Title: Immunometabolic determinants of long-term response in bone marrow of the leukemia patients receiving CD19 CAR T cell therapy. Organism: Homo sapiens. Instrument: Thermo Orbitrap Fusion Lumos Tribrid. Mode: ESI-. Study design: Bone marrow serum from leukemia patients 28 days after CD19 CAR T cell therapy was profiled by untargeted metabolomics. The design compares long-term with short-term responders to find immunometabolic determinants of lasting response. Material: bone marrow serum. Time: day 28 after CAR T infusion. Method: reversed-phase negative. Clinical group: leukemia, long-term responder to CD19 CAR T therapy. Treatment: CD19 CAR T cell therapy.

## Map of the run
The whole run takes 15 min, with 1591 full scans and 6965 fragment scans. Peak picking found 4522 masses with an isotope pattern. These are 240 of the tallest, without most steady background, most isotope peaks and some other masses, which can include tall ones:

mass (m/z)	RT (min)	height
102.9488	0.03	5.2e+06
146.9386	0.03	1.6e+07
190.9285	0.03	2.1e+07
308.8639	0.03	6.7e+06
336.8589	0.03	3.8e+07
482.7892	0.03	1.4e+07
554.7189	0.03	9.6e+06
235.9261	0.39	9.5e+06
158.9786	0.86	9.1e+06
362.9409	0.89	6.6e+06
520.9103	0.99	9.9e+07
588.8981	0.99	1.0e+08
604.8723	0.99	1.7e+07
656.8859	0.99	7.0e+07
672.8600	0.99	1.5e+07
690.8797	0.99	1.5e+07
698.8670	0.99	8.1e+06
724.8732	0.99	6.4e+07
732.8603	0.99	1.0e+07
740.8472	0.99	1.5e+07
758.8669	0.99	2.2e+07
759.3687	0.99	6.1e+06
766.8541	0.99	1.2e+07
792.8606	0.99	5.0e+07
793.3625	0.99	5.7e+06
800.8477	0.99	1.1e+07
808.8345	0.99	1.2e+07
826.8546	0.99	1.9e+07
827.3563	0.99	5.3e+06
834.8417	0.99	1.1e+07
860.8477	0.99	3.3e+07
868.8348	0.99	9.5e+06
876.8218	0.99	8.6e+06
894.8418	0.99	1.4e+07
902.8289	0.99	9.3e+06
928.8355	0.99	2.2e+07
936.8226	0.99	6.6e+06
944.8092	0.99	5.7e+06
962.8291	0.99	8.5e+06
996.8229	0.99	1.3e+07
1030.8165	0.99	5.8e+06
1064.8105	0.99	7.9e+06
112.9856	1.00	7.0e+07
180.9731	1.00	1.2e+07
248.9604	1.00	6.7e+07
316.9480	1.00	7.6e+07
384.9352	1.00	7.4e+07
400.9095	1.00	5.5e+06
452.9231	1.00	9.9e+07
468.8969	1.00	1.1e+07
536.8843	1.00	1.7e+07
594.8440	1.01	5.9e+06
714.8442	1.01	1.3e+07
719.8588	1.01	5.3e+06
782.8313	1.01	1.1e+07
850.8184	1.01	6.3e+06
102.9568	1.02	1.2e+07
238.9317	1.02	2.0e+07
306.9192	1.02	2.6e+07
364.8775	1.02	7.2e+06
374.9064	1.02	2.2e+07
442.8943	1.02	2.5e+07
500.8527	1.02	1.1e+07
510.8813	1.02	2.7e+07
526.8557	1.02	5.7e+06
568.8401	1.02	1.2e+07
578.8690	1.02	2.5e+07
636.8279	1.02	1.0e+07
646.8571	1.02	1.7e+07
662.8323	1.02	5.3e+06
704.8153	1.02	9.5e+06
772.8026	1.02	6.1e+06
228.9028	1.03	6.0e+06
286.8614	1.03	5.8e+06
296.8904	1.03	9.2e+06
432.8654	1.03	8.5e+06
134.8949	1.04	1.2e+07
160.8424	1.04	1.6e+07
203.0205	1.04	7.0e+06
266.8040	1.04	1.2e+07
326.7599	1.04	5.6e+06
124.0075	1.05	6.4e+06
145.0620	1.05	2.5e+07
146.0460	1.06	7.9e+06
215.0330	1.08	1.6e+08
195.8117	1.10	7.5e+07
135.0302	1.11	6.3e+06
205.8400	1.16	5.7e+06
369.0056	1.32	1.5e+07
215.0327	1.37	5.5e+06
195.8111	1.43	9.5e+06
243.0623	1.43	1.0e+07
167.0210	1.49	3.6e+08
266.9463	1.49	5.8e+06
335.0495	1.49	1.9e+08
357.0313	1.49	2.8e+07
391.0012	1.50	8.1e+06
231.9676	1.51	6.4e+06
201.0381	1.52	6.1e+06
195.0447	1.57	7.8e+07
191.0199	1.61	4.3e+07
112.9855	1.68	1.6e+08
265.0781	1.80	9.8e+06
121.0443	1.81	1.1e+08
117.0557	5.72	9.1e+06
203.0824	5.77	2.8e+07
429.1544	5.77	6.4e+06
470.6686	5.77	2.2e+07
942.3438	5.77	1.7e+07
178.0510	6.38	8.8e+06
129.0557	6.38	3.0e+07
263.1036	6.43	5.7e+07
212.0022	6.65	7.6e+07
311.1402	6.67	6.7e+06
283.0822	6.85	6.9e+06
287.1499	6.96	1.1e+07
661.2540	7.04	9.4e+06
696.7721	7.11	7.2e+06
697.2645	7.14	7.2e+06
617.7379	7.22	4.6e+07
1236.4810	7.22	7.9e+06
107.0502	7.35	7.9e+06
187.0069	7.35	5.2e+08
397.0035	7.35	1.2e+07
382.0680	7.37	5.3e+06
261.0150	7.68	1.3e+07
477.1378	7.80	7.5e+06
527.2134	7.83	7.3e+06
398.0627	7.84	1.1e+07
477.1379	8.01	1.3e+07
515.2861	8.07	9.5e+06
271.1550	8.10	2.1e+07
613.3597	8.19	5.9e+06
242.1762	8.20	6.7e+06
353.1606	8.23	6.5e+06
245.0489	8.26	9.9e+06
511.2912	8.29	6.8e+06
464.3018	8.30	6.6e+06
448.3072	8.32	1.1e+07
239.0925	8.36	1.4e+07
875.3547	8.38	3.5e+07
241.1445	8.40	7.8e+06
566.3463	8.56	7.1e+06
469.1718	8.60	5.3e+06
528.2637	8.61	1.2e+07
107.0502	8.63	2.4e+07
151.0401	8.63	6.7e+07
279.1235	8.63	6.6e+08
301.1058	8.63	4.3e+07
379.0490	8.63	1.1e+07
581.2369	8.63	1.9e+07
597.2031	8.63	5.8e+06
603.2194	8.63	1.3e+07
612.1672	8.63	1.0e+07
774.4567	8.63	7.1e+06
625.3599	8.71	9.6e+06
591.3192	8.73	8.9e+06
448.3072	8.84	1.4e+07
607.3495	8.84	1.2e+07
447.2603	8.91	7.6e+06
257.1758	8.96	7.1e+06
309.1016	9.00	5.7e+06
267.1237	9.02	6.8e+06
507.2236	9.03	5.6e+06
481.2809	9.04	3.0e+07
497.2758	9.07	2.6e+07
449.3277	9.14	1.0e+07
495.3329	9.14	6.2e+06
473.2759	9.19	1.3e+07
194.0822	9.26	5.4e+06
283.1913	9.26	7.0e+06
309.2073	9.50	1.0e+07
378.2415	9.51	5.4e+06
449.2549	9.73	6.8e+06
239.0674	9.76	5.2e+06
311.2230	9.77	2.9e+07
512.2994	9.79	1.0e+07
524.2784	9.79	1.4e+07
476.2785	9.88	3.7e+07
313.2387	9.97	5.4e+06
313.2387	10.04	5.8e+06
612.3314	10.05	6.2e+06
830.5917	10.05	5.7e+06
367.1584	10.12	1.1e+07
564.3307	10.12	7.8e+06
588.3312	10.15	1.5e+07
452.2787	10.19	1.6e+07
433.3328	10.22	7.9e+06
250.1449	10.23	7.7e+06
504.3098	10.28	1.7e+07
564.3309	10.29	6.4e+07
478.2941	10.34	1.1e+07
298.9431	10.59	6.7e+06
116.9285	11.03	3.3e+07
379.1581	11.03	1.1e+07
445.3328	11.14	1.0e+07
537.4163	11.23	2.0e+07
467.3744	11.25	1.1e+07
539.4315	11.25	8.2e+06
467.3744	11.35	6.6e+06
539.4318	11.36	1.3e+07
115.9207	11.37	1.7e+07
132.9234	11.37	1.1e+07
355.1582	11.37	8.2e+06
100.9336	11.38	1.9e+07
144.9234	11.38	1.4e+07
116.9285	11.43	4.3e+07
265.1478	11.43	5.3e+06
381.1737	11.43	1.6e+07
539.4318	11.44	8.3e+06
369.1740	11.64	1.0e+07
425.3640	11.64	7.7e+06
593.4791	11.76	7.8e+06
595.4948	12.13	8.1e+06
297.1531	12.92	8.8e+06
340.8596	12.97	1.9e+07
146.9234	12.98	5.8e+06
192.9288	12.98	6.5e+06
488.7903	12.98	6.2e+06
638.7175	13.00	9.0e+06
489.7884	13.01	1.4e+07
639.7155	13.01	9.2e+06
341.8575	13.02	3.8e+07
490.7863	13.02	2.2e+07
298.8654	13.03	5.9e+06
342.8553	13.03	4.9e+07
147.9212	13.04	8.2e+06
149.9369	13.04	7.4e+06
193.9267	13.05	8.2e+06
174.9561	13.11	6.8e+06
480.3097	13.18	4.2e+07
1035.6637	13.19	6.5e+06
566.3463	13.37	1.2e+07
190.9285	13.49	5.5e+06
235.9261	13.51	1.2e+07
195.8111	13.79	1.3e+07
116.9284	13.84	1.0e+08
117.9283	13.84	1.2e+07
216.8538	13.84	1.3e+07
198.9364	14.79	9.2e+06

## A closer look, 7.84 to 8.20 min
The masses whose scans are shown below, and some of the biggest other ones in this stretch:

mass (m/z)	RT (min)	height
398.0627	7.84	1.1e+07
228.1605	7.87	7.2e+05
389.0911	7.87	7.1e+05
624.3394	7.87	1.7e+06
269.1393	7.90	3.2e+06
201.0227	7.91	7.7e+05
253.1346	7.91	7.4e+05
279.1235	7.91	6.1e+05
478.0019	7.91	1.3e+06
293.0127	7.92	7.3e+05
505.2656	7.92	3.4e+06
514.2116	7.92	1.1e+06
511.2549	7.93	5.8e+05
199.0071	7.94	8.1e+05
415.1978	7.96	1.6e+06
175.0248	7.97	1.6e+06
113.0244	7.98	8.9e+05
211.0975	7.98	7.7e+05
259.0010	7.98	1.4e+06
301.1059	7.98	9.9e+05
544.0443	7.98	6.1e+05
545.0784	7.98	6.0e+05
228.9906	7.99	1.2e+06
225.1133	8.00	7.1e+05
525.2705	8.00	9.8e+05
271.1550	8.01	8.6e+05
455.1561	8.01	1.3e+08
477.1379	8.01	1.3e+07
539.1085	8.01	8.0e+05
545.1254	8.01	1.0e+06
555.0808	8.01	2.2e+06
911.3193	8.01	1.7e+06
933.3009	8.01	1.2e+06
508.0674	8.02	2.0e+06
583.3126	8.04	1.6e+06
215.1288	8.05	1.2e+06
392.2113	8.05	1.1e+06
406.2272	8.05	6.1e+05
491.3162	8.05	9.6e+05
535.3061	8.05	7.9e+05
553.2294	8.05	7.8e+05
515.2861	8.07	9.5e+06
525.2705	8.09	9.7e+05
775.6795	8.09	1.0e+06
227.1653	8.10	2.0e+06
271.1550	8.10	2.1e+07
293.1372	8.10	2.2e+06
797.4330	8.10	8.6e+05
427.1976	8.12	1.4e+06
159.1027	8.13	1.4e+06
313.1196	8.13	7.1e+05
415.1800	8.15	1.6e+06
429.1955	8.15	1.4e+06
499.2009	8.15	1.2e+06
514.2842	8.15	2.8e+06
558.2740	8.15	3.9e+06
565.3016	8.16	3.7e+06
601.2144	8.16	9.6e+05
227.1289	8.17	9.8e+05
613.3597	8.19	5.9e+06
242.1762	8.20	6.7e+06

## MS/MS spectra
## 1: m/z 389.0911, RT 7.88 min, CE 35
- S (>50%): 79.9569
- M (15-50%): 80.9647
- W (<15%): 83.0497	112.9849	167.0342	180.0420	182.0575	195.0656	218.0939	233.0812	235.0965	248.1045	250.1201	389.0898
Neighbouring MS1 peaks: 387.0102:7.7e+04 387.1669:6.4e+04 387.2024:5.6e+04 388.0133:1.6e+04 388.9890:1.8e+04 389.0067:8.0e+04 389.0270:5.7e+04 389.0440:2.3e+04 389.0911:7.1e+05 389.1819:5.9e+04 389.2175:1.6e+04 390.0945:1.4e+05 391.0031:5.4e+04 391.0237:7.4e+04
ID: Tentative composition C16H21O9S-. Confidence 0.51.
Peak formulas, by exact mass:
- 389.0898: precursor
- 235.0965: C13H15O4-
- 233.0812: C13H13O4-
- 167.0342: C8H7O4-
- 83.0497: C5H7O-
- 80.9647: HO3S-

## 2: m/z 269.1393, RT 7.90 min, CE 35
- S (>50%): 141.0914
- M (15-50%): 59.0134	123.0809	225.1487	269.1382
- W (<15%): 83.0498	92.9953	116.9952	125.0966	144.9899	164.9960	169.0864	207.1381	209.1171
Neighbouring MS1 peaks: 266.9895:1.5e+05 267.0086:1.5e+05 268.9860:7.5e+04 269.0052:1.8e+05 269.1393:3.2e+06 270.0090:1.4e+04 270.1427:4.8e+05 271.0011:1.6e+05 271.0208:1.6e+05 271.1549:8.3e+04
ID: The ion is C14H21O5-. Confidence 1.00.
Peak formulas, by exact mass:
- 269.1382: precursor
- 225.1487: C13H21O3-
- 207.1381: C13H19O2-
- 169.0864: C9H13O3-
- 141.0914: C8H13O2-
- 125.0966: C8H13O-
- 123.0809: C8H11O-
- 83.0498: C5H7O-
- 59.0134: C2H3O2-

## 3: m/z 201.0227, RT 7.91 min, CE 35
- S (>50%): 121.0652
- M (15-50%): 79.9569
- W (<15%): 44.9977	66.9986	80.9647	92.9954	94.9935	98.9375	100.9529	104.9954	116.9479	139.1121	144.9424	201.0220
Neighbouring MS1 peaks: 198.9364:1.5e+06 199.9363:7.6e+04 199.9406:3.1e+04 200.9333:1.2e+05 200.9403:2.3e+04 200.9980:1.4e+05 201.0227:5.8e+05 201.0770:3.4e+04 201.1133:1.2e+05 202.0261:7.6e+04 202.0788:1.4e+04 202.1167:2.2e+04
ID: C8H9O4S-; most likely C8H10O4S as [M-H]-. No structure assigned. Confidence 0.98. Likely class: Organic sulfuric acids and derivatives.
Peak formulas, by exact mass:
- 201.0220: precursor
- 121.0652: C8H9O-
- 44.9977: CHO2-
Candidates for C8H10O4S [M-H]-, with the chance of each:
- 4-ethylphenyl hydrogen sulfate, CCc1ccc(OS(=O)(=O)O)cc1: 9%
- 2,4-dimethylphenyl hydrogen sulfate, Cc1ccc(OS(=O)(=O)O)c(C)c1: 7%
- (3,4-dimethylphenyl) hydrogen sulfate, Cc1ccc(OS(=O)(=O)O)cc1C (in silico): 6%
- 2,5-dimethylphenyl hydrogen sulfate, Cc1ccc(C)c(OS(=O)(=O)O)c1: 5%
- not listed: 73%

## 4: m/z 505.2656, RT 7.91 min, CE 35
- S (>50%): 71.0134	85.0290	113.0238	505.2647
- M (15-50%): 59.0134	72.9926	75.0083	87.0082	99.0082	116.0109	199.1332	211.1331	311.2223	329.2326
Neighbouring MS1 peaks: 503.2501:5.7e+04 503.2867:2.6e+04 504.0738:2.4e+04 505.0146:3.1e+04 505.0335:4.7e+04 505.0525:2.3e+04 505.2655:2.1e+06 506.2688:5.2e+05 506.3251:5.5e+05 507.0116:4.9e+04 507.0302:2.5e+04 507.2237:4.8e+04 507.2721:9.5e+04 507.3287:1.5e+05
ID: The ion is C24H41O11-. Confidence 1.00.
Peak formulas, by exact mass:
- 505.2647: precursor
- 329.2326: C18H33O5-
- 211.1331: C12H19O3-
- 199.1332: C11H19O3-
- 113.0238: C5H5O3-
- 99.0082: C4H3O3-
- 87.0082: C3H3O3-
- 85.0290: C4H5O2-
- 75.0083: C2H3O3-
- 72.9926: C2HO3-
- 71.0134: C3H3O2-
- 59.0134: C2H3O2-

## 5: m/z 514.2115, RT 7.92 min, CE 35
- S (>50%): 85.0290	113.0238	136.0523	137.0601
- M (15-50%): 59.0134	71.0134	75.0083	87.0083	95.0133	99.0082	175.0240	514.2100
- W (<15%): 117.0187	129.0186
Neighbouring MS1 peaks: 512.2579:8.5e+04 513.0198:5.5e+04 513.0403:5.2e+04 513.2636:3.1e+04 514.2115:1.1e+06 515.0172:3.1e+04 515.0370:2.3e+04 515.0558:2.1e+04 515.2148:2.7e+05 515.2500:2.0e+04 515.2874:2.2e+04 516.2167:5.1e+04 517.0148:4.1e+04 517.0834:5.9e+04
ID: Formula only (level 4): C24H37NO9S, [M-H]-.
Peak formulas, by exact mass:
- 514.2100: precursor
- 175.0240: C6H7O6-
- 137.0601: C8H9O2-
- 136.0523: C8H8O2-•
- 129.0186: C5H5O4-
- 117.0187: C4H5O4-
- 113.0238: C5H5O3-
- 99.0082: C4H3O3-
- 95.0133: C5H3O2-
- 87.0083: C3H3O3-
- 85.0290: C4H5O2-
- 75.0083: C2H3O3-
- 71.0134: C3H3O2-
- 59.0134: C2H3O2-

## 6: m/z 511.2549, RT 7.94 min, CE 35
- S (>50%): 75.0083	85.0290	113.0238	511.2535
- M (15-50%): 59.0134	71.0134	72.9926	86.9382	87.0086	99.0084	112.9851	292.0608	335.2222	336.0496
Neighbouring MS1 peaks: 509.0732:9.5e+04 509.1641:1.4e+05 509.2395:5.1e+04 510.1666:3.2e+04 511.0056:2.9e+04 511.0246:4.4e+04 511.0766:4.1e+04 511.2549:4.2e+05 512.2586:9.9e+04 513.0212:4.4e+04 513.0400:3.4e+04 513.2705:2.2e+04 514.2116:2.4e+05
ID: Tentative composition C26H39O10-. Confidence 0.79.
Peak formulas, by exact mass:
- 511.2535: precursor
- 113.0238: C5H5O3-
- 99.0084: C4H3O3-
- 87.0086: C3H3O3-
- 85.0290: C4H5O2-
- 75.0083: C2H3O3-
- 72.9926: C2HO3-
- 71.0134: C3H3O2-
- 59.0134: C2H3O2-

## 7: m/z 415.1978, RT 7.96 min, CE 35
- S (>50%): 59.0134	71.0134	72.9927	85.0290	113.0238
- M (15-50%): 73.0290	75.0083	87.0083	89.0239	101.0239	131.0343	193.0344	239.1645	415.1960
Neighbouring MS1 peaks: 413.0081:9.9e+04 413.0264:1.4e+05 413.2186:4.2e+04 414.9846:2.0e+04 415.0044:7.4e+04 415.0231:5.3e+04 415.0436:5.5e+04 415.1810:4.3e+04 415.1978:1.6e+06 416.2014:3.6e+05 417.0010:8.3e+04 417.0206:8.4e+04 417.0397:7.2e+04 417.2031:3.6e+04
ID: C20H31O9-; most likely C20H32O9 as [M-H]-. No structure assigned. Confidence 0.97.
Peak formulas, by exact mass:
- 415.1960: precursor
- 239.1645: C14H23O3-
- 193.0344: C6H9O7-
- 131.0343: C5H7O4-
- 113.0238: C5H5O3-
- 101.0239: C4H5O3-
- 89.0239: C3H5O3-
- 87.0083: C3H3O3-
- 85.0290: C4H5O2-
- 75.0083: C2H3O3-
- 73.0290: C3H5O2-
- 72.9927: C2HO3-
- 71.0134: C3H3O2-
- 59.0134: C2H3O2-

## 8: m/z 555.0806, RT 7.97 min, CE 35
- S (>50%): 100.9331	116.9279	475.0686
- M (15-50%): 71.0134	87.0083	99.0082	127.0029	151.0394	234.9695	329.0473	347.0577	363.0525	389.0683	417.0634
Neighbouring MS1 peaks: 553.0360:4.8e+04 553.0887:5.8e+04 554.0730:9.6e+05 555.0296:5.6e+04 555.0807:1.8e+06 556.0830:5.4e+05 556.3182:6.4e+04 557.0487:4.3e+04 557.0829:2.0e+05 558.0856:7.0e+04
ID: Likely inorganic or metal-containing ion. This scan alone may not settle the call. Confidence 0.78.

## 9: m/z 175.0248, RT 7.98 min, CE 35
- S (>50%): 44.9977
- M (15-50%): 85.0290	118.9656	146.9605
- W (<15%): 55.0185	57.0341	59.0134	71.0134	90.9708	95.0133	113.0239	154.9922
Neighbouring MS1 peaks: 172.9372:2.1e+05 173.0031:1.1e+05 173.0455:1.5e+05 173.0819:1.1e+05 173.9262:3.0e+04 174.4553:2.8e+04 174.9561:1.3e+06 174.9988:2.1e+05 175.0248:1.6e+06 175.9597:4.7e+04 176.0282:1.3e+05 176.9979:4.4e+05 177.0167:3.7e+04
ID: The ion is C6H7O6-. Confidence 0.99.
Peak formulas, by exact mass:
- 113.0239: C5H5O3-
- 95.0133: C5H3O2-
- 85.0290: C4H5O2-
- 59.0134: C2H3O2-
- 57.0341: C3H5O-
- 55.0185: C3H3O-
- 44.9977: CHO2-

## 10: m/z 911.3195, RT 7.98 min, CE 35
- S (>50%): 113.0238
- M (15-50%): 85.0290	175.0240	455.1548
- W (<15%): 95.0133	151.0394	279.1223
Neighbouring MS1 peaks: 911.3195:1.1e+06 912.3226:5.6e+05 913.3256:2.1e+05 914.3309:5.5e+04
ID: Tentative composition C42H55O22-. Confidence 0.78.
Peak formulas, by exact mass:
- 455.1548: C21H27O11-
- 279.1223: C15H19O5-
- 175.0240: C6H7O6-
- 151.0394: C8H7O3-
- 113.0238: C5H5O3-
- 95.0133: C5H3O2-
- 85.0290: C4H5O2-

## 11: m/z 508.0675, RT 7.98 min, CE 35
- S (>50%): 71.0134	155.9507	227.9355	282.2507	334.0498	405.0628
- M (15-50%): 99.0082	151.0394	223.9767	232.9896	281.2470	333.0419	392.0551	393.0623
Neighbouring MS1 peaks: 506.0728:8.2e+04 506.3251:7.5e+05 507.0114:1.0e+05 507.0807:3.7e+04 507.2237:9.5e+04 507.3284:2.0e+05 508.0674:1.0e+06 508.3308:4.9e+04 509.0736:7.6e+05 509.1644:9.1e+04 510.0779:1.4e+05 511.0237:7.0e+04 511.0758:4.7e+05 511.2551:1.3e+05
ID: Likely metal adduct ion. Confidence 0.52.

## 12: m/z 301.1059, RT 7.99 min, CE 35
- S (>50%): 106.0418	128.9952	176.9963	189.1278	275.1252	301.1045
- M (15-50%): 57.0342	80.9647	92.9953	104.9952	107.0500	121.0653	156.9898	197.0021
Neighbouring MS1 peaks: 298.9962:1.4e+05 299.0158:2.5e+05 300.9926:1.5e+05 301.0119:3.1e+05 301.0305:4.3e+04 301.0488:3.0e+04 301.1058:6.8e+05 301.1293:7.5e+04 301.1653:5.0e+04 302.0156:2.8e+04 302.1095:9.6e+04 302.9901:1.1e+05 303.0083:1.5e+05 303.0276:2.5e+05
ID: C15H18NaO5-; most likely C15H20O5 as [M+Na-2H]-. No structure assigned. Confidence 0.92. Likely class: Benzene and substituted derivatives. This ion alone may not settle the call.
Peak formulas, by exact mass:
- 301.1045: precursor
- 189.1278: C13H17O-
- 121.0653: C8H9O-
- 107.0500: C7H7O-
- 106.0418: C7H6O-•
- 104.9952: C4H2NaO2-
- 92.9953: C3H2NaO2-
- 57.0342: C3H5O-

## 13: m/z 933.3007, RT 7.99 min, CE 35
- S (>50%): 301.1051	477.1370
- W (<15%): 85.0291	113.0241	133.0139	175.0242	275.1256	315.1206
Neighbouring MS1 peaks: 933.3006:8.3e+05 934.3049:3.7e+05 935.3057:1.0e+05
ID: Tentative composition C42H54NaO22-. This ion alone may not settle the call. Confidence 0.75.
Peak formulas, by exact mass:
- 477.1370: C23H25O11-
- 315.1206: C16H20NaO5-
- 301.1051: C15H18NaO5-
- 275.1256: C14H20NaO4-
- 113.0241: C5H5O3-

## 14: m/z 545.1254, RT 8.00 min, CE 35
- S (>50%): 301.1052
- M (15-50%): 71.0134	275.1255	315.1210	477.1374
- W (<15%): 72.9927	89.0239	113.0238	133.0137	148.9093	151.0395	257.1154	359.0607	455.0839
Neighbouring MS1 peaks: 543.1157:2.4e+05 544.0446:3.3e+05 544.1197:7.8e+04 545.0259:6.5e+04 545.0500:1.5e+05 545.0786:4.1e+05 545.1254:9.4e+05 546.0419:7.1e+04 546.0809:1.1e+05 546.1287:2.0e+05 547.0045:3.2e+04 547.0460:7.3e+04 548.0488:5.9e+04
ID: Unknown.

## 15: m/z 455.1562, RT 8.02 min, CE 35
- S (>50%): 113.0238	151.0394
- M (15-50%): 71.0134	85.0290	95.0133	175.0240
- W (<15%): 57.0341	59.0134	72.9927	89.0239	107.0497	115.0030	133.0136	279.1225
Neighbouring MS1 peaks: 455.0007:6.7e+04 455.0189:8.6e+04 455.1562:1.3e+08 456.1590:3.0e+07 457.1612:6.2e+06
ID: The ion is C21H27O11-. Confidence 0.99.
Peak formulas, by exact mass:
- 279.1225: C15H19O5-
- 175.0240: C6H7O6-
- 151.0394: C8H7O3-
- 133.0136: C4H5O5-
- 115.0030: C4H3O4-
- 113.0238: C5H5O3-
- 107.0497: C7H7O-
- 95.0133: C5H3O2-
- 89.0239: C3H5O3-
- 85.0290: C4H5O2-
- 72.9927: C2HO3-
- 71.0134: C3H3O2-
- 59.0134: C2H3O2-
- 57.0341: C3H5O-

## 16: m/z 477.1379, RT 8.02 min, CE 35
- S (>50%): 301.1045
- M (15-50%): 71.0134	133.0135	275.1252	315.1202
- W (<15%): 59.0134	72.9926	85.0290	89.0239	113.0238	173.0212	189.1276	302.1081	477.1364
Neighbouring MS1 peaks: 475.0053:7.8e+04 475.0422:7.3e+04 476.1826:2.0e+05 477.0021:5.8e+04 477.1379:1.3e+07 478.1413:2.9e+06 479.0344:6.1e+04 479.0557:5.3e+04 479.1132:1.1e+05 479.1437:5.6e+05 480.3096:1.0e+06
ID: Elutes with scan 15, and together they fit one molecule, C21H28O11, as [M-H]- there and [M+Na-2H]- here. That would make the ion C21H26NaO11-.
Peak formulas, by exact mass:
- 477.1364: precursor
- 315.1202: C16H20NaO5-
- 301.1045: C15H18NaO5-
- 275.1252: C14H20NaO4-
- 189.1276: C13H17O-
- 173.0212: C8H6NaO3-
- 133.0135: C4H5O5-
- 113.0238: C5H5O3-
- 89.0239: C3H5O3-
- 85.0290: C4H5O2-
- 72.9926: C2HO3-
- 71.0134: C3H3O2-
- 59.0134: C2H3O2-

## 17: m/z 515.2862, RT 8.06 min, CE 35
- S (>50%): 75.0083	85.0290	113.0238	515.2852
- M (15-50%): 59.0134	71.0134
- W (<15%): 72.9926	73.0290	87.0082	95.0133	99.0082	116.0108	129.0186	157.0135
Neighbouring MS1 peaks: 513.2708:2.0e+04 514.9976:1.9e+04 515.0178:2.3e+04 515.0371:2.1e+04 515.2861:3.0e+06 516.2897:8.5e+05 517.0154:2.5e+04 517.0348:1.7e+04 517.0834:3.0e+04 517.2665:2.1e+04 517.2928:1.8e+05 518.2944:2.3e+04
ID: C26H43O10-; most likely C26H44O10 as [M-H]-. No structure assigned. Confidence 0.96.
Peak formulas, by exact mass:
- 515.2852: precursor
- 157.0135: C6H5O5-
- 129.0186: C5H5O4-
- 113.0238: C5H5O3-
- 99.0082: C4H3O3-
- 95.0133: C5H3O2-
- 87.0082: C3H3O3-
- 85.0290: C4H5O2-
- 75.0083: C2H3O3-
- 73.0290: C3H5O2-
- 72.9926: C2HO3-
- 71.0134: C3H3O2-
- 59.0134: C2H3O2-

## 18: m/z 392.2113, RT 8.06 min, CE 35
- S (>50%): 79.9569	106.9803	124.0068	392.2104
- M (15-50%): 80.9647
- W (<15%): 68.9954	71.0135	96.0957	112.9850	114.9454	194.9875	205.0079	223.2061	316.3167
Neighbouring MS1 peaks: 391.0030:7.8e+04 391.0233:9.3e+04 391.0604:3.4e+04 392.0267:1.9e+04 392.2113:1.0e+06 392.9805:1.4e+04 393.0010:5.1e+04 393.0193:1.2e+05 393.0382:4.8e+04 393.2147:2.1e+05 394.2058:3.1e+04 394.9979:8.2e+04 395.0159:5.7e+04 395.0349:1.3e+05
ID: C18H34NO6S-; most likely C18H35NO6S as [M-H]-. No structure assigned. Confidence 0.90.
Peak formulas, by exact mass:
- 392.2104: precursor
- 223.2061: C15H27O-
- 124.0068: C2H6NO3S-
- 106.9803: C2H3O3S-
- 80.9647: HO3S-
Candidates for C18H35NO6S [M-H]-, with the chance of each:
- O=C(CCCCCCO)CCCCCCCCC(=O)NCCS(=O)(=O)O (in silico): 9%
- O=C(CCCCCCCCO)CCCCCCC(=O)NCCS(=O)(=O)O (in silico): 7%
- not listed: 84%

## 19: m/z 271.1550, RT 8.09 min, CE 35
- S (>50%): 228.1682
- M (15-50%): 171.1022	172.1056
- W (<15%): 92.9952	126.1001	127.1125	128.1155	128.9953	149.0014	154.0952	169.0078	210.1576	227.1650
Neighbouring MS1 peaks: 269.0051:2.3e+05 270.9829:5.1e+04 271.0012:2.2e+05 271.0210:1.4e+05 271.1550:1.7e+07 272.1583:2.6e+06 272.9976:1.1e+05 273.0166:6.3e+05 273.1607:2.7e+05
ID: The ion is C14H23O5-. This scan alone may not settle the call. Some main peaks are unassigned, so the spectrum may be mixed.

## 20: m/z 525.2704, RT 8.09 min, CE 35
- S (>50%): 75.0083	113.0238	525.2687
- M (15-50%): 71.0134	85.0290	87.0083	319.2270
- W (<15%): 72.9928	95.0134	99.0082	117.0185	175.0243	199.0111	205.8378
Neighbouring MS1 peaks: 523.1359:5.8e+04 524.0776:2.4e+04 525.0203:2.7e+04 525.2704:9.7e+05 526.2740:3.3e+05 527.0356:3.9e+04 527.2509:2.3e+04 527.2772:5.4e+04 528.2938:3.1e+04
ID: C27H41O10-; most likely C27H42O10 as [M-H]-. No structure assigned. Confidence 0.81.
Peak formulas, by exact mass:
- 525.2687: precursor
- 319.2270: C20H31O3-
- 175.0243: C6H7O6-
- 117.0185: C4H5O4-
- 113.0238: C5H5O3-
- 99.0082: C4H3O3-
- 95.0134: C5H3O2-
- 87.0083: C3H3O3-
- 85.0290: C4H5O2-
- 75.0083: C2H3O3-
- 72.9928: C2HO3-
- 71.0134: C3H3O2-

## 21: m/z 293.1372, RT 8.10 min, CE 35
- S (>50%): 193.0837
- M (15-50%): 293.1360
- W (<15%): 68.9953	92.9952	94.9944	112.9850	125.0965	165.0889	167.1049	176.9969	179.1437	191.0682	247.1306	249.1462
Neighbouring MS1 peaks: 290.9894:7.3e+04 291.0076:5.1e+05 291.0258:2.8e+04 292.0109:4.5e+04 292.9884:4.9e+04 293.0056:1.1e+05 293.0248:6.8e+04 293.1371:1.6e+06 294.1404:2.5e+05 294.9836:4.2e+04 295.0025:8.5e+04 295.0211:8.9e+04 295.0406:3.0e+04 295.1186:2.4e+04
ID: The ion is C14H22NaO5-. This ion alone may not settle the call. Confidence 0.98.
Peak formulas, by exact mass:
- 293.1360: precursor
- 249.1462: C13H22NaO3-
- 247.1306: C13H20NaO3-
- 193.0837: C9H14NaO3-
- 179.1437: C12H19O-
- 165.0889: C8H14NaO2-
- 125.0965: C8H13O-
- 112.9850: C2H2NaO4-
- 92.9952: C3H2NaO2-
- 68.9953: CH2NaO2-

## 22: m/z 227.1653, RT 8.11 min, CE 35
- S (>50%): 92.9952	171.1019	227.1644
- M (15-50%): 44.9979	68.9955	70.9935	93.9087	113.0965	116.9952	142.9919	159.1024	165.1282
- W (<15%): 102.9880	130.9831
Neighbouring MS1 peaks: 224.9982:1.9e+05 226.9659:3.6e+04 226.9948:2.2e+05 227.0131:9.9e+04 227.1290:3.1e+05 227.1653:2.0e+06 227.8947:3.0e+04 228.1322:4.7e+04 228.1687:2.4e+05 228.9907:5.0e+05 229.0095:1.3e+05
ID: Tentative composition C13H23O3-. Some main peaks are unassigned, so the spectrum may be mixed.

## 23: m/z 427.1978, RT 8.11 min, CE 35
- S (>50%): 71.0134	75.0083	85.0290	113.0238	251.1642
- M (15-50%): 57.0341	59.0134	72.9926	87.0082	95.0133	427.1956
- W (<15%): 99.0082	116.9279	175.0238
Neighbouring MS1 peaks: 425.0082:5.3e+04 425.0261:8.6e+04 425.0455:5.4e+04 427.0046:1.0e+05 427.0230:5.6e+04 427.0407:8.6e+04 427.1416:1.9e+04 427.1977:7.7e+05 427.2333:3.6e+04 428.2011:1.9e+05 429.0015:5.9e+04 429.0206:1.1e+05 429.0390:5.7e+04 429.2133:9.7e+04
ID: C21H31O9-; most likely C21H32O9 as [M-H]-. No structure assigned. Confidence 0.95.
Peak formulas, by exact mass:
- 427.1956: precursor
- 251.1642: C15H23O3-
- 175.0238: C6H7O6-
- 113.0238: C5H5O3-
- 99.0082: C4H3O3-
- 95.0133: C5H3O2-
- 87.0082: C3H3O3-
- 85.0290: C4H5O2-
- 75.0083: C2H3O3-
- 72.9926: C2HO3-
- 71.0134: C3H3O2-
- 59.0134: C2H3O2-
- 57.0341: C3H5O-

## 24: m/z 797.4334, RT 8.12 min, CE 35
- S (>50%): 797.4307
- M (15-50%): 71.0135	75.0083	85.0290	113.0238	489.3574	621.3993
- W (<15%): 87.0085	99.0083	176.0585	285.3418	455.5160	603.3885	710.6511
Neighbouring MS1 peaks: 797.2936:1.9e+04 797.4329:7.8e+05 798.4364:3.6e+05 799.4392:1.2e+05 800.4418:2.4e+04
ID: C41H65O15-; most likely C41H66O15 as [M-H]-. No structure assigned. Confidence 0.79.
Peak formulas, by exact mass:
- 797.4307: precursor
- 621.3993: C35H57O9-
- 603.3885: C35H55O8-
- 489.3574: C30H49O5-
- 113.0238: C5H5O3-
- 99.0083: C4H3O3-
- 87.0085: C3H3O3-
- 85.0290: C4H5O2-
- 75.0083: C2H3O3-
- 71.0135: C3H3O2-

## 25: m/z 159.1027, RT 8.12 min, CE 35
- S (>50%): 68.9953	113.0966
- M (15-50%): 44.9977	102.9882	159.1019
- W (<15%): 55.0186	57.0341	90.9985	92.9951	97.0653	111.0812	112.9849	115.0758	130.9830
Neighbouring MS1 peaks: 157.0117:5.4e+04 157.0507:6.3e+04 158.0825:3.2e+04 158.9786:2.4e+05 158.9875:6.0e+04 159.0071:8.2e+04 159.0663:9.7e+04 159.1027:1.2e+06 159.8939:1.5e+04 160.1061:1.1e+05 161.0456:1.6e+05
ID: The ion is C8H15O3-. Confidence 0.94.
Peak formulas, by exact mass:
- 159.1019: precursor
- 115.0758: C6H11O2-
- 113.0966: C7H13O-
- 97.0653: C6H9O-
- 57.0341: C3H5O-
- 44.9977: CHO2-

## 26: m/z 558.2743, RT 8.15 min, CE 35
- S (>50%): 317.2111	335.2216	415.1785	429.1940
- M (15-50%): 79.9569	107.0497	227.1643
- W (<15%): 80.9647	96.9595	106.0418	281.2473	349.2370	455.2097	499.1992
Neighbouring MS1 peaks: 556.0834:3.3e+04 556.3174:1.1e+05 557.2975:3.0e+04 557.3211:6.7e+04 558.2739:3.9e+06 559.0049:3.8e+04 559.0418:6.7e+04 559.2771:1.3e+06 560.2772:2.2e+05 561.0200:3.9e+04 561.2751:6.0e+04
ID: The ion is best explained as C27H44NO9S-.
Peak formulas, by exact mass:
- 499.1992: C24H35O9S-
- 455.2097: C23H35O7S-
- 429.1940: C21H33O7S-
- 415.1785: C20H31O7S-
- 349.2370: C21H33O4-
- 335.2216: C20H31O4-
- 317.2111: C20H29O3-
- 281.2473: C18H33O2-
- 227.1643: C13H23O3-
- 107.0497: C7H7O-
- 96.9595: HO4S-
- 80.9647: HO3S-

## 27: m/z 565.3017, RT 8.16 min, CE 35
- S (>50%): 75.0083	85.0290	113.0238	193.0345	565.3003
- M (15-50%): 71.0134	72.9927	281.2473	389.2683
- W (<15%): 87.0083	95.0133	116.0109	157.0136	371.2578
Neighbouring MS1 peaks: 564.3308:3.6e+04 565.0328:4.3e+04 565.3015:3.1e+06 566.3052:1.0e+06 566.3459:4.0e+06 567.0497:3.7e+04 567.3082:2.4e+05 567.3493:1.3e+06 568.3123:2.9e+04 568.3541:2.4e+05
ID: C30H45O10-; most likely C30H46O10 as [M-H]-. No structure assigned. Confidence 0.95. Likely class: Steroids and steroid derivatives.
Peak formulas, by exact mass:
- 565.3003: precursor
- 389.2683: C24H37O4-
- 371.2578: C24H35O3-
- 281.2473: C18H33O2-
- 193.0345: C6H9O7-
- 157.0136: C6H5O5-
- 113.0238: C5H5O3-
- 95.0133: C5H3O2-
- 87.0083: C3H3O3-
- 85.0290: C4H5O2-
- 75.0083: C2H3O3-
- 72.9927: C2HO3-
- 71.0134: C3H3O2-

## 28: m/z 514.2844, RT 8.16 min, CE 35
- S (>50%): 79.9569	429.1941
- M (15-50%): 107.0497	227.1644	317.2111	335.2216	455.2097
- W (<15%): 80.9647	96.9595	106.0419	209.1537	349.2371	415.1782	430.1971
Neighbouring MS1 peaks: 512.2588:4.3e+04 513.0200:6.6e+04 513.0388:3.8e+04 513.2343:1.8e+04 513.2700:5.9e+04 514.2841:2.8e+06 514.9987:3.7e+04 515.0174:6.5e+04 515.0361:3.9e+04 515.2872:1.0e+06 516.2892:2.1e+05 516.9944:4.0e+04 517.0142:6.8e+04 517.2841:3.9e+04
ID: Tentative composition C26H44NO7S-. Confidence 0.61.
Peak formulas, by exact mass:
- 455.2097: C23H35O7S-
- 429.1941: C21H33O7S-
- 415.1782: C20H31O7S-
- 349.2371: C21H33O4-
- 335.2216: C20H31O4-
- 317.2111: C20H29O3-
- 227.1644: C13H23O3-
- 209.1537: C13H21O2-
- 107.0497: C7H7O-
- 96.9595: HO4S-
- 80.9647: HO3S-
Candidates for C26H45NO7S [M-H]-, with the chance of each:
- CC(CCC(=O)NCCS(=O)(=O)O)C1CCC2C3(O)CCC4CC(O)CCC4(C)C3CC(O)C12C: 11%
- not listed: 89%

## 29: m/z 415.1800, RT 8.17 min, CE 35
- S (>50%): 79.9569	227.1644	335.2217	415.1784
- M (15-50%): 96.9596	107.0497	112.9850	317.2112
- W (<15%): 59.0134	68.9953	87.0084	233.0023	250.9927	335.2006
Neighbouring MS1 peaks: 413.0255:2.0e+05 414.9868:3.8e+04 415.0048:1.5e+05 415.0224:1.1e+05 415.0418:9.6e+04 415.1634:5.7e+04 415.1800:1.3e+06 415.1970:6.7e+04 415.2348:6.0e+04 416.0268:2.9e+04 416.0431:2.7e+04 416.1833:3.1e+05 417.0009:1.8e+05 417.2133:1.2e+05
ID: Appears at about the same time as scan 26, which has this ion among its fragments, so it may be a piece broken off in the ion source. Going by this scan only: Formula candidates: C20H31O7S-, score 0.45. Neutral losses: SO3 to 335.2217.

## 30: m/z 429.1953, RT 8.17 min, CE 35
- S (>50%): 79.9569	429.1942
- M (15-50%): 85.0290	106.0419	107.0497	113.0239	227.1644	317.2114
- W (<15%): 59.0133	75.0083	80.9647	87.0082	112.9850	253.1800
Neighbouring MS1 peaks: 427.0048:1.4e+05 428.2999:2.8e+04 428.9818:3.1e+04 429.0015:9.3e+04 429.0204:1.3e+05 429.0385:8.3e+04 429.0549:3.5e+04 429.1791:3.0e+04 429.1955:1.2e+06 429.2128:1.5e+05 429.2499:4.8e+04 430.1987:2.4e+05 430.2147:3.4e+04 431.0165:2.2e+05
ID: Elutes with scan 26, which has this ion among its fragments, so it may be a piece formed before the scan. From this scan alone: The ion is best explained as C21H33O7S-.
Peak formulas, by exact mass:
- 429.1942: precursor
- 317.2114: C20H29O3-
- 253.1800: C15H25O3-
- 227.1644: C13H23O3-
- 113.0239: C5H5O3-
- 107.0497: C7H7O-
- 106.0419: C7H6O-•
- 87.0082: C3H3O3-
- 85.0290: C4H5O2-
- 80.9647: HO3S-
- 75.0083: C2H3O3-
- 59.0133: C2H3O2-

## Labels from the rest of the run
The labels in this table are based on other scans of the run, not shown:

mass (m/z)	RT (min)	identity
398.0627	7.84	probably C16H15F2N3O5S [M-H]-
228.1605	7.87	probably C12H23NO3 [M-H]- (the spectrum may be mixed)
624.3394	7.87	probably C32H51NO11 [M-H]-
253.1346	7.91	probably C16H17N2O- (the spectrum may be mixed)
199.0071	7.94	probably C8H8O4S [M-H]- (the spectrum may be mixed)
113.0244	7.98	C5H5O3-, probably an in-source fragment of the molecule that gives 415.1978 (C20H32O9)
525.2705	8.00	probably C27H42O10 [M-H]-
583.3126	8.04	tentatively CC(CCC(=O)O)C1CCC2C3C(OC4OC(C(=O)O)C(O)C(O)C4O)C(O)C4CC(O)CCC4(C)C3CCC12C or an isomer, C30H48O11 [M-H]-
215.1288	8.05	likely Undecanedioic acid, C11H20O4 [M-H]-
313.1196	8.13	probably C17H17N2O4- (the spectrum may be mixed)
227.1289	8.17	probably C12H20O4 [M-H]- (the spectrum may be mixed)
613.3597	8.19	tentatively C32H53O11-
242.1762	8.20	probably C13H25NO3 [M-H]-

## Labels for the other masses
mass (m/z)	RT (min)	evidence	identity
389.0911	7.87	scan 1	tentatively C16H21O9S-
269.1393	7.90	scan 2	C14H21O5-
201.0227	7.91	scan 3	probably C8H10O4S [M-H]-
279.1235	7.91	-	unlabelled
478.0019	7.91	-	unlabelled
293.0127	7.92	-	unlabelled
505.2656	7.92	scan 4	C24H41O11-
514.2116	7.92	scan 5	probably C24H37NO9S [M-H]-
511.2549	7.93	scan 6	tentatively C26H39O10-
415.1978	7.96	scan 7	probably C20H32O9 [M-H]-
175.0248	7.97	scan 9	C6H7O6-
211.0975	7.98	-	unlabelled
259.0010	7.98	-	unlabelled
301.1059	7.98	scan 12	probably C15H20O5 [M+Na-2H]-
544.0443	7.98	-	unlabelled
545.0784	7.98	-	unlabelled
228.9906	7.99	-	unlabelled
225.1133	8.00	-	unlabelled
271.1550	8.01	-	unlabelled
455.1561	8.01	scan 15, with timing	probably [M-H]- of the molecule that gives 477.1379 (C21H28O11)
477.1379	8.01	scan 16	probably C21H28O11 [M+Na-2H]-
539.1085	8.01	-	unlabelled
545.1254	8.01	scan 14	unlabelled
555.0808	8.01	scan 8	probably an inorganic or metal-containing ion
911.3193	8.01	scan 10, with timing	probably [2M-H]- of the molecule that gives 477.1379 (C21H28O11)
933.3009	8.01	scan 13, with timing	probably [2M+Na-2H]- of the molecule that gives 477.1379 (C21H28O11)
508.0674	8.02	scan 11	probably a metal adduct ion
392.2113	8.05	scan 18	probably C18H35NO6S [M-H]-
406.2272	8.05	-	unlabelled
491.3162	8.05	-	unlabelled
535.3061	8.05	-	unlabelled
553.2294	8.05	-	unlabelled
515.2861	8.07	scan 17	probably C26H44O10 [M-H]-
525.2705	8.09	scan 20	probably C27H42O10 [M-H]-
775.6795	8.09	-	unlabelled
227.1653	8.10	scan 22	tentatively C13H23O3- (the spectrum may be mixed)
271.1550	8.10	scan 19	probably C14H23O5- (the spectrum may be mixed)
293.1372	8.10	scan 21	probably C14H22NaO5-
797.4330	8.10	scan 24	probably C41H66O15 [M-H]-
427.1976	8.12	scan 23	probably C21H32O9 [M-H]-
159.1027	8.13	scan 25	C8H15O3-
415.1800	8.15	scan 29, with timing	probably an in-source fragment of the molecule that gives 558.2740 (C27H44NO9S-)
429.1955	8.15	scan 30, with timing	C21H33O7S-, probably an in-source fragment of the molecule that gives 558.2740 (C27H44NO9S-)
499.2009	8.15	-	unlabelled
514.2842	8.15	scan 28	tentatively C26H44NO7S-
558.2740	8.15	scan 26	C27H44NO9S-
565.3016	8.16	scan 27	probably C30H46O10 [M-H]-
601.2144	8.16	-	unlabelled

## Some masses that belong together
- At 7.96 min, 2 masses probably come from one molecule, C20H32O9: 415.1978 [M-H]- and 113.0244 fragment.
- At 8.01 min, 4 masses probably come from one molecule, C21H28O11: 477.1379 [M+Na-2H]-, 455.1561 [M-H]-, 911.3193 [2M-H]- and 933.3009 [2M+Na-2H]-.